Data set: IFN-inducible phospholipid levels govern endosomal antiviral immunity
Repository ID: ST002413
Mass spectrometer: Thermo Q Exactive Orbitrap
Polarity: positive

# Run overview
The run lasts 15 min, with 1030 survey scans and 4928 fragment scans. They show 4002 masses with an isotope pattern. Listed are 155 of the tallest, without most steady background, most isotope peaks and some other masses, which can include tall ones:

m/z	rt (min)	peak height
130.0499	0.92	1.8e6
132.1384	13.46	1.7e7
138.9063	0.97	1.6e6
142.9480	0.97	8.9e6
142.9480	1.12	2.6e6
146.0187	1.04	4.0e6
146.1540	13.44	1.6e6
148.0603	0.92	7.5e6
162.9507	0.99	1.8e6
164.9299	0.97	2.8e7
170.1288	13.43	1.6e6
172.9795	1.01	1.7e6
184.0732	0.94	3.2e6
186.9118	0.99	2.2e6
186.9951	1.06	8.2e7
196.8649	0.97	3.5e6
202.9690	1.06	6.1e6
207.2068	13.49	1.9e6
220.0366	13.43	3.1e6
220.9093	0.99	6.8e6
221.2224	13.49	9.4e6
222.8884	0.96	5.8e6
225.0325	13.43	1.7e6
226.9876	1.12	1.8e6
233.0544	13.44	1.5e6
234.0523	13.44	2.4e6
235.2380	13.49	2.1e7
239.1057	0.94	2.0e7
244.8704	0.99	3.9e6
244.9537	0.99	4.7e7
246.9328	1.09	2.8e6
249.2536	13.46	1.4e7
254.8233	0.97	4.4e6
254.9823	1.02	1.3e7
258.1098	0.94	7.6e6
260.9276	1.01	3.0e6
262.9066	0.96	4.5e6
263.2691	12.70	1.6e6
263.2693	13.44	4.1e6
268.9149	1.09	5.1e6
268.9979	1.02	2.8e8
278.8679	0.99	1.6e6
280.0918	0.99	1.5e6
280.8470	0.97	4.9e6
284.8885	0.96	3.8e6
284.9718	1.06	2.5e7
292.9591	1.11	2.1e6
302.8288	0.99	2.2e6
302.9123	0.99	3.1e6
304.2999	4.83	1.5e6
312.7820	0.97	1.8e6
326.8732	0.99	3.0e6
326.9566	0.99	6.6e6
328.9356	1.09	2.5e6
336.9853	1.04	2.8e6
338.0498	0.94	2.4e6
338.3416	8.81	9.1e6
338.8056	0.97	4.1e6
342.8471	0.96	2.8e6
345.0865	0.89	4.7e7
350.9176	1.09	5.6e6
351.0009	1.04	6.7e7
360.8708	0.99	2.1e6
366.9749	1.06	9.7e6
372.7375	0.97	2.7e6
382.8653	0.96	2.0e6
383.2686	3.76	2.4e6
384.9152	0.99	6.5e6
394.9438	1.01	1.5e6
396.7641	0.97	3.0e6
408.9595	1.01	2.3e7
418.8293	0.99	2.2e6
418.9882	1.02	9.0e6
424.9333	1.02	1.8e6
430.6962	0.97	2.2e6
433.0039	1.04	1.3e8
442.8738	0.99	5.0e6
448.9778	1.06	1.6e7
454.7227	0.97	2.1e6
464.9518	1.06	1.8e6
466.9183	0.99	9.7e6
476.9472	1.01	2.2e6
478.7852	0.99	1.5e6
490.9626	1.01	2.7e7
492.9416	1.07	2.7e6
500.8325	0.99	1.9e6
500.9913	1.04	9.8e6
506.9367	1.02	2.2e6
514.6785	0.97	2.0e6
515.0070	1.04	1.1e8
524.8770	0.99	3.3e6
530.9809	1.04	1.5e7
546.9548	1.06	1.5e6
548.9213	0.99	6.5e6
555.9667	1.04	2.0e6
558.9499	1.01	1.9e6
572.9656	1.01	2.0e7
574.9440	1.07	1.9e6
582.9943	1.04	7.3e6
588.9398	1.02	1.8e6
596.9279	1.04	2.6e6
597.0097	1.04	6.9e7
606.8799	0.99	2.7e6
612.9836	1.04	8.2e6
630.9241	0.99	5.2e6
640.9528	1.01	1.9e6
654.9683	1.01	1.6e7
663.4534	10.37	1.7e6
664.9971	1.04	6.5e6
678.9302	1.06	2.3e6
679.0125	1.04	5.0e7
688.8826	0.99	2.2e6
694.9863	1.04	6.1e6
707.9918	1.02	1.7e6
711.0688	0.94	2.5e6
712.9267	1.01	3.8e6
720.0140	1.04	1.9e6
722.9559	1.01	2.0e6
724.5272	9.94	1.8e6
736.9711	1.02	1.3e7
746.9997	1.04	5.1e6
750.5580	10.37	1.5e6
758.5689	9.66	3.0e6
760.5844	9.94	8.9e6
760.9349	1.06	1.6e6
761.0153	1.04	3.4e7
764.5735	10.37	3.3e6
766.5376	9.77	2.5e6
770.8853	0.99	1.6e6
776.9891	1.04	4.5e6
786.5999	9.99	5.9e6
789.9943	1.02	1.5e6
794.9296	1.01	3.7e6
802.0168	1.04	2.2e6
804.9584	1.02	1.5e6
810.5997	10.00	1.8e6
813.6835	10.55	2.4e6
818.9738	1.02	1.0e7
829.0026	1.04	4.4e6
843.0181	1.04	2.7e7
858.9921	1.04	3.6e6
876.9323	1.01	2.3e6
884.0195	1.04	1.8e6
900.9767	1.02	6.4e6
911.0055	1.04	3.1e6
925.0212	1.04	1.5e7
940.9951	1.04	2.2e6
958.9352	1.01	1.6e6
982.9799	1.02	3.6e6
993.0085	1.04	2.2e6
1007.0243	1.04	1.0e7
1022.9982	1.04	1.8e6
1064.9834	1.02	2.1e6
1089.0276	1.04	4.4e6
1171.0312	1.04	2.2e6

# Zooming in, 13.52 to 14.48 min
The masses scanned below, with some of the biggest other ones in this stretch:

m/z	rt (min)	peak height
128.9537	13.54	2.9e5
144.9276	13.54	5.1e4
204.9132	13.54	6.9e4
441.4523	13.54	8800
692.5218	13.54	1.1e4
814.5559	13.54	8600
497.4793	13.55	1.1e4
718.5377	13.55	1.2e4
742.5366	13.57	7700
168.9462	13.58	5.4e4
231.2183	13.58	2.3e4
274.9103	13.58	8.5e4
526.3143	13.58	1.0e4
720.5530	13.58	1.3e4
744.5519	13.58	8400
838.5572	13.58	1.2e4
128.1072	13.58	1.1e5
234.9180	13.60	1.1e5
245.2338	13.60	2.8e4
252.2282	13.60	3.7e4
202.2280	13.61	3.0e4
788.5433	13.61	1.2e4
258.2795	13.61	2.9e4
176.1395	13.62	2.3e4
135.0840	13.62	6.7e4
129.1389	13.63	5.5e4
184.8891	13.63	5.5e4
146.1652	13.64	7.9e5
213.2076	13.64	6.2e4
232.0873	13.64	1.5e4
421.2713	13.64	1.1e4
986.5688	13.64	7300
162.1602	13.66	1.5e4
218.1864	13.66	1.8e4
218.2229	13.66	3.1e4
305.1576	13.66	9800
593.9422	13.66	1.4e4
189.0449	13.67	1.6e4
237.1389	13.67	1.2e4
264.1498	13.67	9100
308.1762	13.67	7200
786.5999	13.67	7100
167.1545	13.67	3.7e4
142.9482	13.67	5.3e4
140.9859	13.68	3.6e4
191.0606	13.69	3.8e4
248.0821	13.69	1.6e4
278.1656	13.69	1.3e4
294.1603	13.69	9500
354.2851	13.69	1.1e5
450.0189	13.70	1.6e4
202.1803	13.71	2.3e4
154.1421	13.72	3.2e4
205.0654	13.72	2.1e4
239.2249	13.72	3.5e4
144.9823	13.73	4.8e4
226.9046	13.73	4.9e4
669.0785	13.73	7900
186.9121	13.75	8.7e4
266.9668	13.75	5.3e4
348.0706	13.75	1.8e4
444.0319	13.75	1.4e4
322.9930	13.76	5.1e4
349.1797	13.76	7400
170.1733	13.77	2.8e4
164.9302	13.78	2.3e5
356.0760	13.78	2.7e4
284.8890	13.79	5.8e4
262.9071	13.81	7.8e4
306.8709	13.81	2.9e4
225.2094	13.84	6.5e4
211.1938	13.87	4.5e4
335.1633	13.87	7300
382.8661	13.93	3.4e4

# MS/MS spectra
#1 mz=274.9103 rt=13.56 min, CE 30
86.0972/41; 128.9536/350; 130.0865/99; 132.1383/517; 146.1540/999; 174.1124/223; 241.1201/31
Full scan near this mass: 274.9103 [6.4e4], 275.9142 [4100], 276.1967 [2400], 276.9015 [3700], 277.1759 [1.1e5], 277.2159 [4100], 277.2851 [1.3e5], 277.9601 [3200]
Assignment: No confident match or formula.

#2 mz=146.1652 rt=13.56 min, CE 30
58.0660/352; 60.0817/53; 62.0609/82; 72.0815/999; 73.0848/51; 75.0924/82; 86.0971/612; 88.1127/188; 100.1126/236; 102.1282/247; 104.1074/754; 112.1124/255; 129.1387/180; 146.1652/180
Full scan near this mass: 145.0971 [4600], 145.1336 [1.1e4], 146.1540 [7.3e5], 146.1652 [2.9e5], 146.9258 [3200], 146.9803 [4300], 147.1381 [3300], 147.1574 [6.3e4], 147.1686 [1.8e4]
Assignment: C7H20N3+; most likely C7H19N3 as [M+H]+. No structure assigned. Estimated probability 0.97.
Fragment ions: 58.0660: C3H8N+; 60.0817: C3H10N+; 72.0815: C4H10N+; 75.0924: C3H11N2+; 86.0971: C5H12N+; 88.1127: C5H14N+; 100.1126: C6H14N+; 102.1282: C6H16N+; 129.1387: C7H17N2+; 146.1652: precursor
Chance of each structure for C7H19N3 [M+H]+: 49% spermidine, NCCCCNCCCN; 51% none of these

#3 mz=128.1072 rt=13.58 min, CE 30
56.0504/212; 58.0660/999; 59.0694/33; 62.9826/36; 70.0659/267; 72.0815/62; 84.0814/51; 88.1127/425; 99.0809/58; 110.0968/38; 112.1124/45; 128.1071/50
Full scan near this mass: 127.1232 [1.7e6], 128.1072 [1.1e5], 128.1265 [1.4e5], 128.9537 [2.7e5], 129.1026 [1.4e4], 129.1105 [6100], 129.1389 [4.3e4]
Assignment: C7H14NO+; most likely C7H13NO as [M+H]+. No structure assigned. Estimated probability 0.86. The spectrum may be mixed.
Fragment ions: 56.0504: C3H6N+; 58.0660: C3H8N+; 70.0659: C4H8N+; 72.0815: C4H10N+; 84.0814: C5H10N+; 99.0809: C6H11O+; 128.1071: precursor

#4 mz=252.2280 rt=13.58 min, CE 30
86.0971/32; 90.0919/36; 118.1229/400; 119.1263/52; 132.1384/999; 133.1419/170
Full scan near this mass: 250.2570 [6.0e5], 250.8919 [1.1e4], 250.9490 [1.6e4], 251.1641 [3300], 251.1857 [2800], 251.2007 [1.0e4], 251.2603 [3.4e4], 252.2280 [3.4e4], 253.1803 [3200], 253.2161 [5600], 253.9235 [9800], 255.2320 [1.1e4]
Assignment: Small ions: 132.1384 C7H18NO+, 118.1229 C6H16NO+.

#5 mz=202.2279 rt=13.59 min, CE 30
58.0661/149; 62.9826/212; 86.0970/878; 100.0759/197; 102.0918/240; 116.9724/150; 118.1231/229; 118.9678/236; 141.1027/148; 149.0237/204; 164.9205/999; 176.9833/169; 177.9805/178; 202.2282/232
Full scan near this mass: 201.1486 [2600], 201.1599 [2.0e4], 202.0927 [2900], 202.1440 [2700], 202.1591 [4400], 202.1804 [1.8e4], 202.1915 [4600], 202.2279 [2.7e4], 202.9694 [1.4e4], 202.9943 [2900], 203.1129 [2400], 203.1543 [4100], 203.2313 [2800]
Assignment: Ion formula probably C11H28N3+. The call may need more than this one scan. Some main peaks are unassigned, so the spectrum may be mixed. The spectrum may be mixed.

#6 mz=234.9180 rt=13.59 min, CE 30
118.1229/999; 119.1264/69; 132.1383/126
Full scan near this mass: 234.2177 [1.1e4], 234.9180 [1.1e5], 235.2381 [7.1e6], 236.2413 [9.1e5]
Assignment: Not annotated. The spectrum may be mixed.

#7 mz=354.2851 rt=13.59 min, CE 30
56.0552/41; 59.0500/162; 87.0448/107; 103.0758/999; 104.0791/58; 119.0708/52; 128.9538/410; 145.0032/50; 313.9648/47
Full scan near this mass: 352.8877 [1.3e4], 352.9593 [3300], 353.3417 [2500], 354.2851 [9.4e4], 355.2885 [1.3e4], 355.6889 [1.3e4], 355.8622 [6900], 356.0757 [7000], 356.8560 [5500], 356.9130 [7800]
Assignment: C17H40NO6+; most likely C17H36O6 as [M+NH4]+. No structure assigned. This scan alone may not settle the call. Estimated probability 0.88.
Fragment ions: 59.0500: C3H7O+; 87.0448: C4H7O2+; 103.0758: C5H11O2+; 119.0708: C5H11O3+
Chance of each structure for C17H36O6 [M+NH4]+: 38% CCCCOCCOCCOCOCCOCCOCCCC; 62% none of these

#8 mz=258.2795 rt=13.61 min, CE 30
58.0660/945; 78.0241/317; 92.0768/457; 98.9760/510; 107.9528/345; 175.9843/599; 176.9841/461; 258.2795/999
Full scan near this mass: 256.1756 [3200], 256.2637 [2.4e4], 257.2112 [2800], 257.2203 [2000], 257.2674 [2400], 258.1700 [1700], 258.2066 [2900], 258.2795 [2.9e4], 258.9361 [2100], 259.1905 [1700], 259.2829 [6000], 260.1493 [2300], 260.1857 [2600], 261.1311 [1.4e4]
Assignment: Ion formula probably C16H36NO+. Some main peaks are unassigned, so the spectrum may be mixed.

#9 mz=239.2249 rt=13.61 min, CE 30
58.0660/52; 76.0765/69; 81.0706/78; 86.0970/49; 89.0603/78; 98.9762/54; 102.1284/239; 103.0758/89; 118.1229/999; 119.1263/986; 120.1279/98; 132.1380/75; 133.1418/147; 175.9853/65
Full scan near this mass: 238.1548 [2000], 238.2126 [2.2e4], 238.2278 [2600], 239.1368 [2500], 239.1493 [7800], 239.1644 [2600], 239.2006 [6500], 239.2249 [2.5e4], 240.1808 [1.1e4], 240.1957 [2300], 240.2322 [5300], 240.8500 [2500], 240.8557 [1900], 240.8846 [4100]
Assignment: Small ions: 102.1284 C6H16N+, 58.0660 C3H8N+.

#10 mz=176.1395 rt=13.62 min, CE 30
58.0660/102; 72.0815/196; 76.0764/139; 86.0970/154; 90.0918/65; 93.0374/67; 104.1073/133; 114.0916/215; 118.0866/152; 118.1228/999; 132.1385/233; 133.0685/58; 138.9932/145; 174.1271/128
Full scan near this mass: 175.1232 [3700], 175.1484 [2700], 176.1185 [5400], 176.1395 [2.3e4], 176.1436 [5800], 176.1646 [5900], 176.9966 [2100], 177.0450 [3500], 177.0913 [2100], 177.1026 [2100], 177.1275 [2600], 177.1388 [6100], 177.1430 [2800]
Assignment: Candidate ion formulas, none certain: C7H18N3O2+ 0.70. Top candidate: [M+H]+ of C7H17N3O2. Assuming C7H18N3O2+: assigned ions: 118.1228 C6H16NO+, 118.0866 C5H12NO2+, 114.0916 C6H12NO+, 104.1073 C5H14NO+, 90.0918 C4H12NO+, 86.0970 C5H12N+, 76.0764 C3H10NO+, 72.0815 C4H10N+, 58.0660 C3H8N+. The spectrum may be mixed.

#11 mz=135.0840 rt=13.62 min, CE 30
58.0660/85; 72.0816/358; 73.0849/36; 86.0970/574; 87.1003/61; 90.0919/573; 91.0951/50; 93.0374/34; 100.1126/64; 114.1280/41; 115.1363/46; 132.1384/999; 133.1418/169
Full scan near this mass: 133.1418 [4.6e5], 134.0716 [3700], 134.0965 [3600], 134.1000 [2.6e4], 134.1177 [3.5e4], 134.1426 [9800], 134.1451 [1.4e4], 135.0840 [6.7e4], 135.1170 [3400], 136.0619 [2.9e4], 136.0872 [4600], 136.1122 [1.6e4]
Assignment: Small ions: 72.0816 C4H10N+.

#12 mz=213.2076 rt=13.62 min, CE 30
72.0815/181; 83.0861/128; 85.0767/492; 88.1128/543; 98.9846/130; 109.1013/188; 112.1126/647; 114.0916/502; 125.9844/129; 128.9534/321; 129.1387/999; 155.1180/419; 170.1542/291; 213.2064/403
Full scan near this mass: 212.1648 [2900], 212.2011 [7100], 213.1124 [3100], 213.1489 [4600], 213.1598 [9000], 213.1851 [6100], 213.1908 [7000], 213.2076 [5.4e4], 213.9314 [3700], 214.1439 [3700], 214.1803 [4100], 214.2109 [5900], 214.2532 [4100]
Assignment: Ion formula probably C11H25N4+. Estimated probability 0.51.
Fragment ions: 72.0815: C4H10N+; 83.0861: C6H11+; 85.0767: C4H9N2+; 88.1128: C5H14N+; 109.1013: C8H13+; 112.1126: C7H14N+; 129.1387: C7H17N2+; 213.2064: precursor

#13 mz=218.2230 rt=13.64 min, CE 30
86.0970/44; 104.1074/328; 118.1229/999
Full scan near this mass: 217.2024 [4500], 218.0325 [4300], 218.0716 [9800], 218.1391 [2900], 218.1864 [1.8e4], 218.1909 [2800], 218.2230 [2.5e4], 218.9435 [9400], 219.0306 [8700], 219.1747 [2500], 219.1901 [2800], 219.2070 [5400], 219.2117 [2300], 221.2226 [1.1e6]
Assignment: Ion formula probably C11H28N3O+. The call may need more than this one scan. Estimated probability 0.54. The spectrum may be mixed.
Fragment ions: 86.0970: C5H12N+; 104.1074: C5H14NO+; 118.1229: C6H16NO+

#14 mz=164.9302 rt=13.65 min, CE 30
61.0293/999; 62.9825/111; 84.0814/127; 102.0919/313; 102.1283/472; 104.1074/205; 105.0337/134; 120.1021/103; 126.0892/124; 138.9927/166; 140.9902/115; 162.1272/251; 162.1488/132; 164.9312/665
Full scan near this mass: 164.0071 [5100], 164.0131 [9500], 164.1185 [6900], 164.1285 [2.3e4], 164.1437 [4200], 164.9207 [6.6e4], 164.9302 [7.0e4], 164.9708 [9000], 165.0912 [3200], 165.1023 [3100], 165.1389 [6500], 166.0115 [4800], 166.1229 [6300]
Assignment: Not annotated. The spectrum may be mixed.

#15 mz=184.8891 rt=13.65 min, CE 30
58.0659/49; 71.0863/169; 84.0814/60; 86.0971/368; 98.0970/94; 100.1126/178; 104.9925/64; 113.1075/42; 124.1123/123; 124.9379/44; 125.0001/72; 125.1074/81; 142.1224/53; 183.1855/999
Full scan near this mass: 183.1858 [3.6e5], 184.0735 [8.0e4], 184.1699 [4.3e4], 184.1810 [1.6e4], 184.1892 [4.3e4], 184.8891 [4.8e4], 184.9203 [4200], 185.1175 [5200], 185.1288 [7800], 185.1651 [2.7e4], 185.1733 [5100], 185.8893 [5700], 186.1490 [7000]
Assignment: Unknown. The spectrum may be mixed.

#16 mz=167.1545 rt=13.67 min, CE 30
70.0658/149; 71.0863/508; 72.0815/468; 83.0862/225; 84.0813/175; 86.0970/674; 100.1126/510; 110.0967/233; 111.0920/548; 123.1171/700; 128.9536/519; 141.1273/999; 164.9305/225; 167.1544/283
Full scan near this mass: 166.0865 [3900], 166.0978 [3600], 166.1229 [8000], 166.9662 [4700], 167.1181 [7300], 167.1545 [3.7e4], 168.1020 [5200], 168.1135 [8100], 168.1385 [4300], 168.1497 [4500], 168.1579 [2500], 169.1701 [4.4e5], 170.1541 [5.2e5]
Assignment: The ion is C10H19N2+. This scan alone may not settle the call. Estimated probability 0.91.
Fragment ions: 70.0658: C4H8N+; 71.0863: C5H11+; 72.0815: C4H10N+; 83.0862: C6H11+; 84.0813: C5H10N+; 86.0970: C5H12N+; 100.1126: C6H14N+; 110.0967: C7H12N+; 111.0920: C6H11N2+; 123.1171: C9H15+; 167.1544: precursor

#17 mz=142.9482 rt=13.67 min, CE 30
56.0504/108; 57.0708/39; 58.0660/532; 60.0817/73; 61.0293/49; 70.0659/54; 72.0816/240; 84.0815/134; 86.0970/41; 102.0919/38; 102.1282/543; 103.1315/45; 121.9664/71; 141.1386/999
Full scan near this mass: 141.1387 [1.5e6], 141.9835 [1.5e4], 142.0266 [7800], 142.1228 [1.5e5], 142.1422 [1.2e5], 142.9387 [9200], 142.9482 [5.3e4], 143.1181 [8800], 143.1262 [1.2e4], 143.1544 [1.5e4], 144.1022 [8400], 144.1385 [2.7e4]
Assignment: Unknown. The spectrum may be mixed.

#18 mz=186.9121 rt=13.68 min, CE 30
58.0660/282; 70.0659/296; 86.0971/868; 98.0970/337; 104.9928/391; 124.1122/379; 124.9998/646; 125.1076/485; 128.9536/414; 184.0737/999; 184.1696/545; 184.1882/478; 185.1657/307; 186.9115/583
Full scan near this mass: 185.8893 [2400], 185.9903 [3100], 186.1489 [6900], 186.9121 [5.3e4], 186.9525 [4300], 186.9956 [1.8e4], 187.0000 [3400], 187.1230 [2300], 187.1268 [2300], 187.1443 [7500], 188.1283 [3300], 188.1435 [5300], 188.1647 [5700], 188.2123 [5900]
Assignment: No annotation.

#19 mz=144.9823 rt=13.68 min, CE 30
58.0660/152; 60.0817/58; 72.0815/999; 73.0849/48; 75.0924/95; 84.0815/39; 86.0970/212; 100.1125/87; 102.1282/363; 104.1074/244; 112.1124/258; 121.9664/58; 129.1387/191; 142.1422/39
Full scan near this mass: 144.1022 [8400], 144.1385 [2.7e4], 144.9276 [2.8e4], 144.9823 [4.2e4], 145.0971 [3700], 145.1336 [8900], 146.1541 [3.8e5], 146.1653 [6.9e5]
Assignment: No annotation. The spectrum may be mixed.

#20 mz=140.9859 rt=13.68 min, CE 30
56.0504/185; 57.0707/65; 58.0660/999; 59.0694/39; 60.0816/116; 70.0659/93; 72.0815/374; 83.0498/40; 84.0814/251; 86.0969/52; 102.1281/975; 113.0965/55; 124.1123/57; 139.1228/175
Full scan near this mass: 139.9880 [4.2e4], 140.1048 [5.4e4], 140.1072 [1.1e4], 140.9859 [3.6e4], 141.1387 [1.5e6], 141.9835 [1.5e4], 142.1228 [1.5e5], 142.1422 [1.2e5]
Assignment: No annotation. The spectrum may be mixed.

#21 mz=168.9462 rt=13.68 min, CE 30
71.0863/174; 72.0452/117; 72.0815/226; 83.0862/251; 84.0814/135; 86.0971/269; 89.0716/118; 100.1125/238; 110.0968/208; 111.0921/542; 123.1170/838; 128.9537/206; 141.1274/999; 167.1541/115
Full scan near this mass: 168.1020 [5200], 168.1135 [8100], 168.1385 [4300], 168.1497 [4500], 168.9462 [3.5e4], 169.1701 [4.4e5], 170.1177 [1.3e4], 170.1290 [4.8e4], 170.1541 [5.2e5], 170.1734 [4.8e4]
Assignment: Unassigned. The spectrum may be mixed.

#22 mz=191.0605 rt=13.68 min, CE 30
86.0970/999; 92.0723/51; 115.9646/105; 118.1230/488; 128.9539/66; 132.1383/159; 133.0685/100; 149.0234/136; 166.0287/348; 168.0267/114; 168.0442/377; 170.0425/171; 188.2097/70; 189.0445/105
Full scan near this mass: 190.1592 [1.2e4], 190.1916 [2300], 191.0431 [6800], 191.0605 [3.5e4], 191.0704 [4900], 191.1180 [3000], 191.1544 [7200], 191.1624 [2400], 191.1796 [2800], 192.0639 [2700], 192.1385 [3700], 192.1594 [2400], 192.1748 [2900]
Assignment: Small ions: 86.0970 C5H12N+. Possible markers: 86.0970 (leucine or isoleucine immonium). The spectrum may be mixed.

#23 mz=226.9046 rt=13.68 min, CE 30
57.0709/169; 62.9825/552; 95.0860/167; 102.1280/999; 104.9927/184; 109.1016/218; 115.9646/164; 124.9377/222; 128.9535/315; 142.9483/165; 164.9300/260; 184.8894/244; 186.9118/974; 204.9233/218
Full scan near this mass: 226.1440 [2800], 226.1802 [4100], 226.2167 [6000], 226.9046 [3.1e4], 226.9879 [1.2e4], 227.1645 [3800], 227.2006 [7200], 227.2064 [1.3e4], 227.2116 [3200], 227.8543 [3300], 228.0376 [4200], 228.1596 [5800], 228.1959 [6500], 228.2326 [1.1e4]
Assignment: Likely inorganic or metal-containing ion. Estimated probability 0.80. The spectrum may be mixed.

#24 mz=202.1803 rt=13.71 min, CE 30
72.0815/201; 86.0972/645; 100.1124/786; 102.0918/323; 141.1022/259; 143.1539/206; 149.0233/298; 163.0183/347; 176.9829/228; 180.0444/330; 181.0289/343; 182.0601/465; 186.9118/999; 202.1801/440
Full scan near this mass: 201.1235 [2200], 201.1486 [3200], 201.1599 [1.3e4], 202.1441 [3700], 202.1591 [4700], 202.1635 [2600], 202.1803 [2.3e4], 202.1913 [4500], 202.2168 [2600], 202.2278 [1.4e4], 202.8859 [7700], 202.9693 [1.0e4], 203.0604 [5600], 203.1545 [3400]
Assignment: Ion formula probably C11H24NO2+. Some main peaks are unassigned, so the spectrum may be mixed. The spectrum may be mixed.

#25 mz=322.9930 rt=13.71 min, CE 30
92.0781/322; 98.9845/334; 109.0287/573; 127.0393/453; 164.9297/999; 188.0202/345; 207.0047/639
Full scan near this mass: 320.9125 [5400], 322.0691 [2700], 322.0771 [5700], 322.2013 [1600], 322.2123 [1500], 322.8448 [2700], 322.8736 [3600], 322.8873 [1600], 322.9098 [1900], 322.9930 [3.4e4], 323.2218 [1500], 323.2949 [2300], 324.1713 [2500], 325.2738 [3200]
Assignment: The ion is C6H13O11P2+. Some main peaks are unassigned, so the spectrum may be mixed.

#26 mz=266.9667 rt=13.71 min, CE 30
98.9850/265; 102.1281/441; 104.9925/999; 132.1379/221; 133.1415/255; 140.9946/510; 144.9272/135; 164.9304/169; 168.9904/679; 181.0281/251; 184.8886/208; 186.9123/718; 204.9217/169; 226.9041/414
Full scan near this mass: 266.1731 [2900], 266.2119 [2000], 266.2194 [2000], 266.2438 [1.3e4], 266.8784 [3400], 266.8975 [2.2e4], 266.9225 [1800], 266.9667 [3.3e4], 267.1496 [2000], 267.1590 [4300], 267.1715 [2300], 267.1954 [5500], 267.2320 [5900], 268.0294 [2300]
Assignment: The ion is C3H9O10P2+. Some main peaks are unassigned, so the spectrum may be mixed. The spectrum may be mixed.

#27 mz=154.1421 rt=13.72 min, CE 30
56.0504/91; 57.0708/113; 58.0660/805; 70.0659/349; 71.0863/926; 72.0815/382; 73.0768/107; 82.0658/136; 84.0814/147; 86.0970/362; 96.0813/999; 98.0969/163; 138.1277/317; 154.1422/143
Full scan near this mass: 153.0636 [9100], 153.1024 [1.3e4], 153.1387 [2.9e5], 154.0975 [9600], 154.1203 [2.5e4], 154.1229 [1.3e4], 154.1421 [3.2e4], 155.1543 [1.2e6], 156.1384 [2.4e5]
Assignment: The ion is C9H17N2+. What was isolated is the M+1 isotope of that ion. Estimated probability 0.97. The spectrum may be mixed.

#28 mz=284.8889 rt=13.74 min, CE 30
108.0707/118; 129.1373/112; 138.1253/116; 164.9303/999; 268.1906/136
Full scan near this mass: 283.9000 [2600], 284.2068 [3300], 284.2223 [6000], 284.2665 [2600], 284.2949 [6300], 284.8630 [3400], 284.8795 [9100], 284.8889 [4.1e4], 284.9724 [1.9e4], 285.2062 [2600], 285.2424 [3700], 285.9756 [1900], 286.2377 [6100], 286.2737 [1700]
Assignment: Likely inorganic or metal-containing ion. This scan alone may not settle the call. Estimated probability 0.78. The spectrum may be mixed.

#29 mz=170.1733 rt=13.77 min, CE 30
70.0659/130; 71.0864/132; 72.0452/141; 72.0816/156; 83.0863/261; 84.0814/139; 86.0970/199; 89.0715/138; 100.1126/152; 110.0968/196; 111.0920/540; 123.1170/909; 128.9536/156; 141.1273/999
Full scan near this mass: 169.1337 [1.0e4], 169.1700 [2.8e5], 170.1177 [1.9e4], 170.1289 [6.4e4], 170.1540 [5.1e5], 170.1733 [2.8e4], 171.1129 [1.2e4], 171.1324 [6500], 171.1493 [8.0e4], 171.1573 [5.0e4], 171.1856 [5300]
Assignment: No confident match or formula. The spectrum may be mixed.

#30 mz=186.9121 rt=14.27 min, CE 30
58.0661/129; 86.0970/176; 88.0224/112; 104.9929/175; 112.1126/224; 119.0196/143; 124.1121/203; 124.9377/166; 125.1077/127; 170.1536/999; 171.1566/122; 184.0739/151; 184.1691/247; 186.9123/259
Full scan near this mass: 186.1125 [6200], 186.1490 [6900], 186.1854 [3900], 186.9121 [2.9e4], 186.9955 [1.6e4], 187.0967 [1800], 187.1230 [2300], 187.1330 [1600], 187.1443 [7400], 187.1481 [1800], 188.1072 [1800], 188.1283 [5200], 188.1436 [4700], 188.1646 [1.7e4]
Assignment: Not annotated. The spectrum may be mixed.

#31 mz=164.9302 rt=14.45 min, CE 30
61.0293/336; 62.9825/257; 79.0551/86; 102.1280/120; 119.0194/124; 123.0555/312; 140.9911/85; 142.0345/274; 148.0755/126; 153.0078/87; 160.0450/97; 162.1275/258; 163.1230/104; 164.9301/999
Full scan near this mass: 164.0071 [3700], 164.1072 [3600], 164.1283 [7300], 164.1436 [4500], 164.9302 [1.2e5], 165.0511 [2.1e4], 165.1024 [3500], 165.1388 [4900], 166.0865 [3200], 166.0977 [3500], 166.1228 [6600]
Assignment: No annotation.

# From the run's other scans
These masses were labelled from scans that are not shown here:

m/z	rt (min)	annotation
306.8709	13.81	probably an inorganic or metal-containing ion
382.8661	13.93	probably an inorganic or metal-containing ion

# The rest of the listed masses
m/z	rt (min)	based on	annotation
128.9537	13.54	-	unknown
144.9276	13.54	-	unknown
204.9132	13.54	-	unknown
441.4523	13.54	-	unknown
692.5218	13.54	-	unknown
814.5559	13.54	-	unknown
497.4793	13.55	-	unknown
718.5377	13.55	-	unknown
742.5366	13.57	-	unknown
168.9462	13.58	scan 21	unknown
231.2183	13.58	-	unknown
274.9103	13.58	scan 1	unknown
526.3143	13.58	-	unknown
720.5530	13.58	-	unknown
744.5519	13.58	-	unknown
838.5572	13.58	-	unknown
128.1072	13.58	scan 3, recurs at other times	probably C7H13NO [M+H]+ (the spectrum may be mixed) (perhaps background, or a peak's tail)
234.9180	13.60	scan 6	unknown
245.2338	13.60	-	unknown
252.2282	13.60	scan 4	unknown
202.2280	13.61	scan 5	tentatively C11H28N3+ (the spectrum may be mixed)
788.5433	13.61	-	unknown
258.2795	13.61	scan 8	tentatively C16H36NO+ (the spectrum may be mixed)
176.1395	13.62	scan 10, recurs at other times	unknown (perhaps background, or a peak's tail)
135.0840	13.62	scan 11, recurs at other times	unknown (perhaps background, or a peak's tail)
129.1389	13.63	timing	probably [M+H-NH3]+ of the molecule that gives 146.1652 (C7H19N3)
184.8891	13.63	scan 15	unknown
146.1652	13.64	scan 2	probably C7H19N3 [M+H]+
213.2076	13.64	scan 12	tentatively C11H25N4+
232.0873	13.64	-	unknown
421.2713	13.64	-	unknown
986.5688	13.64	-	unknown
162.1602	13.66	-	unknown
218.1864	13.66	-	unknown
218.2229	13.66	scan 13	tentatively C11H28N3O+ (the spectrum may be mixed)
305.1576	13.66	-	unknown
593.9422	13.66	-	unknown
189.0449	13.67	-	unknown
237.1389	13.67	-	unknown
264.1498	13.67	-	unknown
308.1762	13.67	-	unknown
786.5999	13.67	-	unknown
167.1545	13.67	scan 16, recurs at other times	probably C10H19N2+ (perhaps background, or a peak's tail)
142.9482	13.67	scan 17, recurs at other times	unknown (perhaps background, or a peak's tail)
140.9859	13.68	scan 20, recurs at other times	unknown (perhaps background, or a peak's tail)
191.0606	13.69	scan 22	unknown
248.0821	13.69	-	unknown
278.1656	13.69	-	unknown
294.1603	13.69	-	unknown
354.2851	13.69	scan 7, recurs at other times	probably C17H36O6 [M+NH4]+ (perhaps background, or a peak's tail)
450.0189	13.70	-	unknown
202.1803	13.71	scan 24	tentatively C11H24NO2+ (the spectrum may be mixed)
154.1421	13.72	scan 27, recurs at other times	perhaps an isotope peak of C9H17N2+ (perhaps background, or a peak's tail)
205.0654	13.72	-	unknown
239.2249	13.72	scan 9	unknown
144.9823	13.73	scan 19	unknown
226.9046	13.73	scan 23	probably an inorganic or metal-containing ion
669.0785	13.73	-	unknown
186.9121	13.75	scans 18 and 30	unknown
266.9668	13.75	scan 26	probably C3H9O10P2+ (the spectrum may be mixed)
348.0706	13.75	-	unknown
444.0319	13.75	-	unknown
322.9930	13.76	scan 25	probably C6H13O11P2+ (the spectrum may be mixed)
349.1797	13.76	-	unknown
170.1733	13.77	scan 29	unknown
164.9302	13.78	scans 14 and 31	unknown
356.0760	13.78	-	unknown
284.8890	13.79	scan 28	probably an inorganic or metal-containing ion
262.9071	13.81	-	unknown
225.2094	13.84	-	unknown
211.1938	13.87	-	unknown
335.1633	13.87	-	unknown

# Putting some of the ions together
- At 13.64 min, 2 masses probably come from one molecule, C7H19N3: 146.1652 [M+H]+ and 129.1389 [M+H-NH3]+.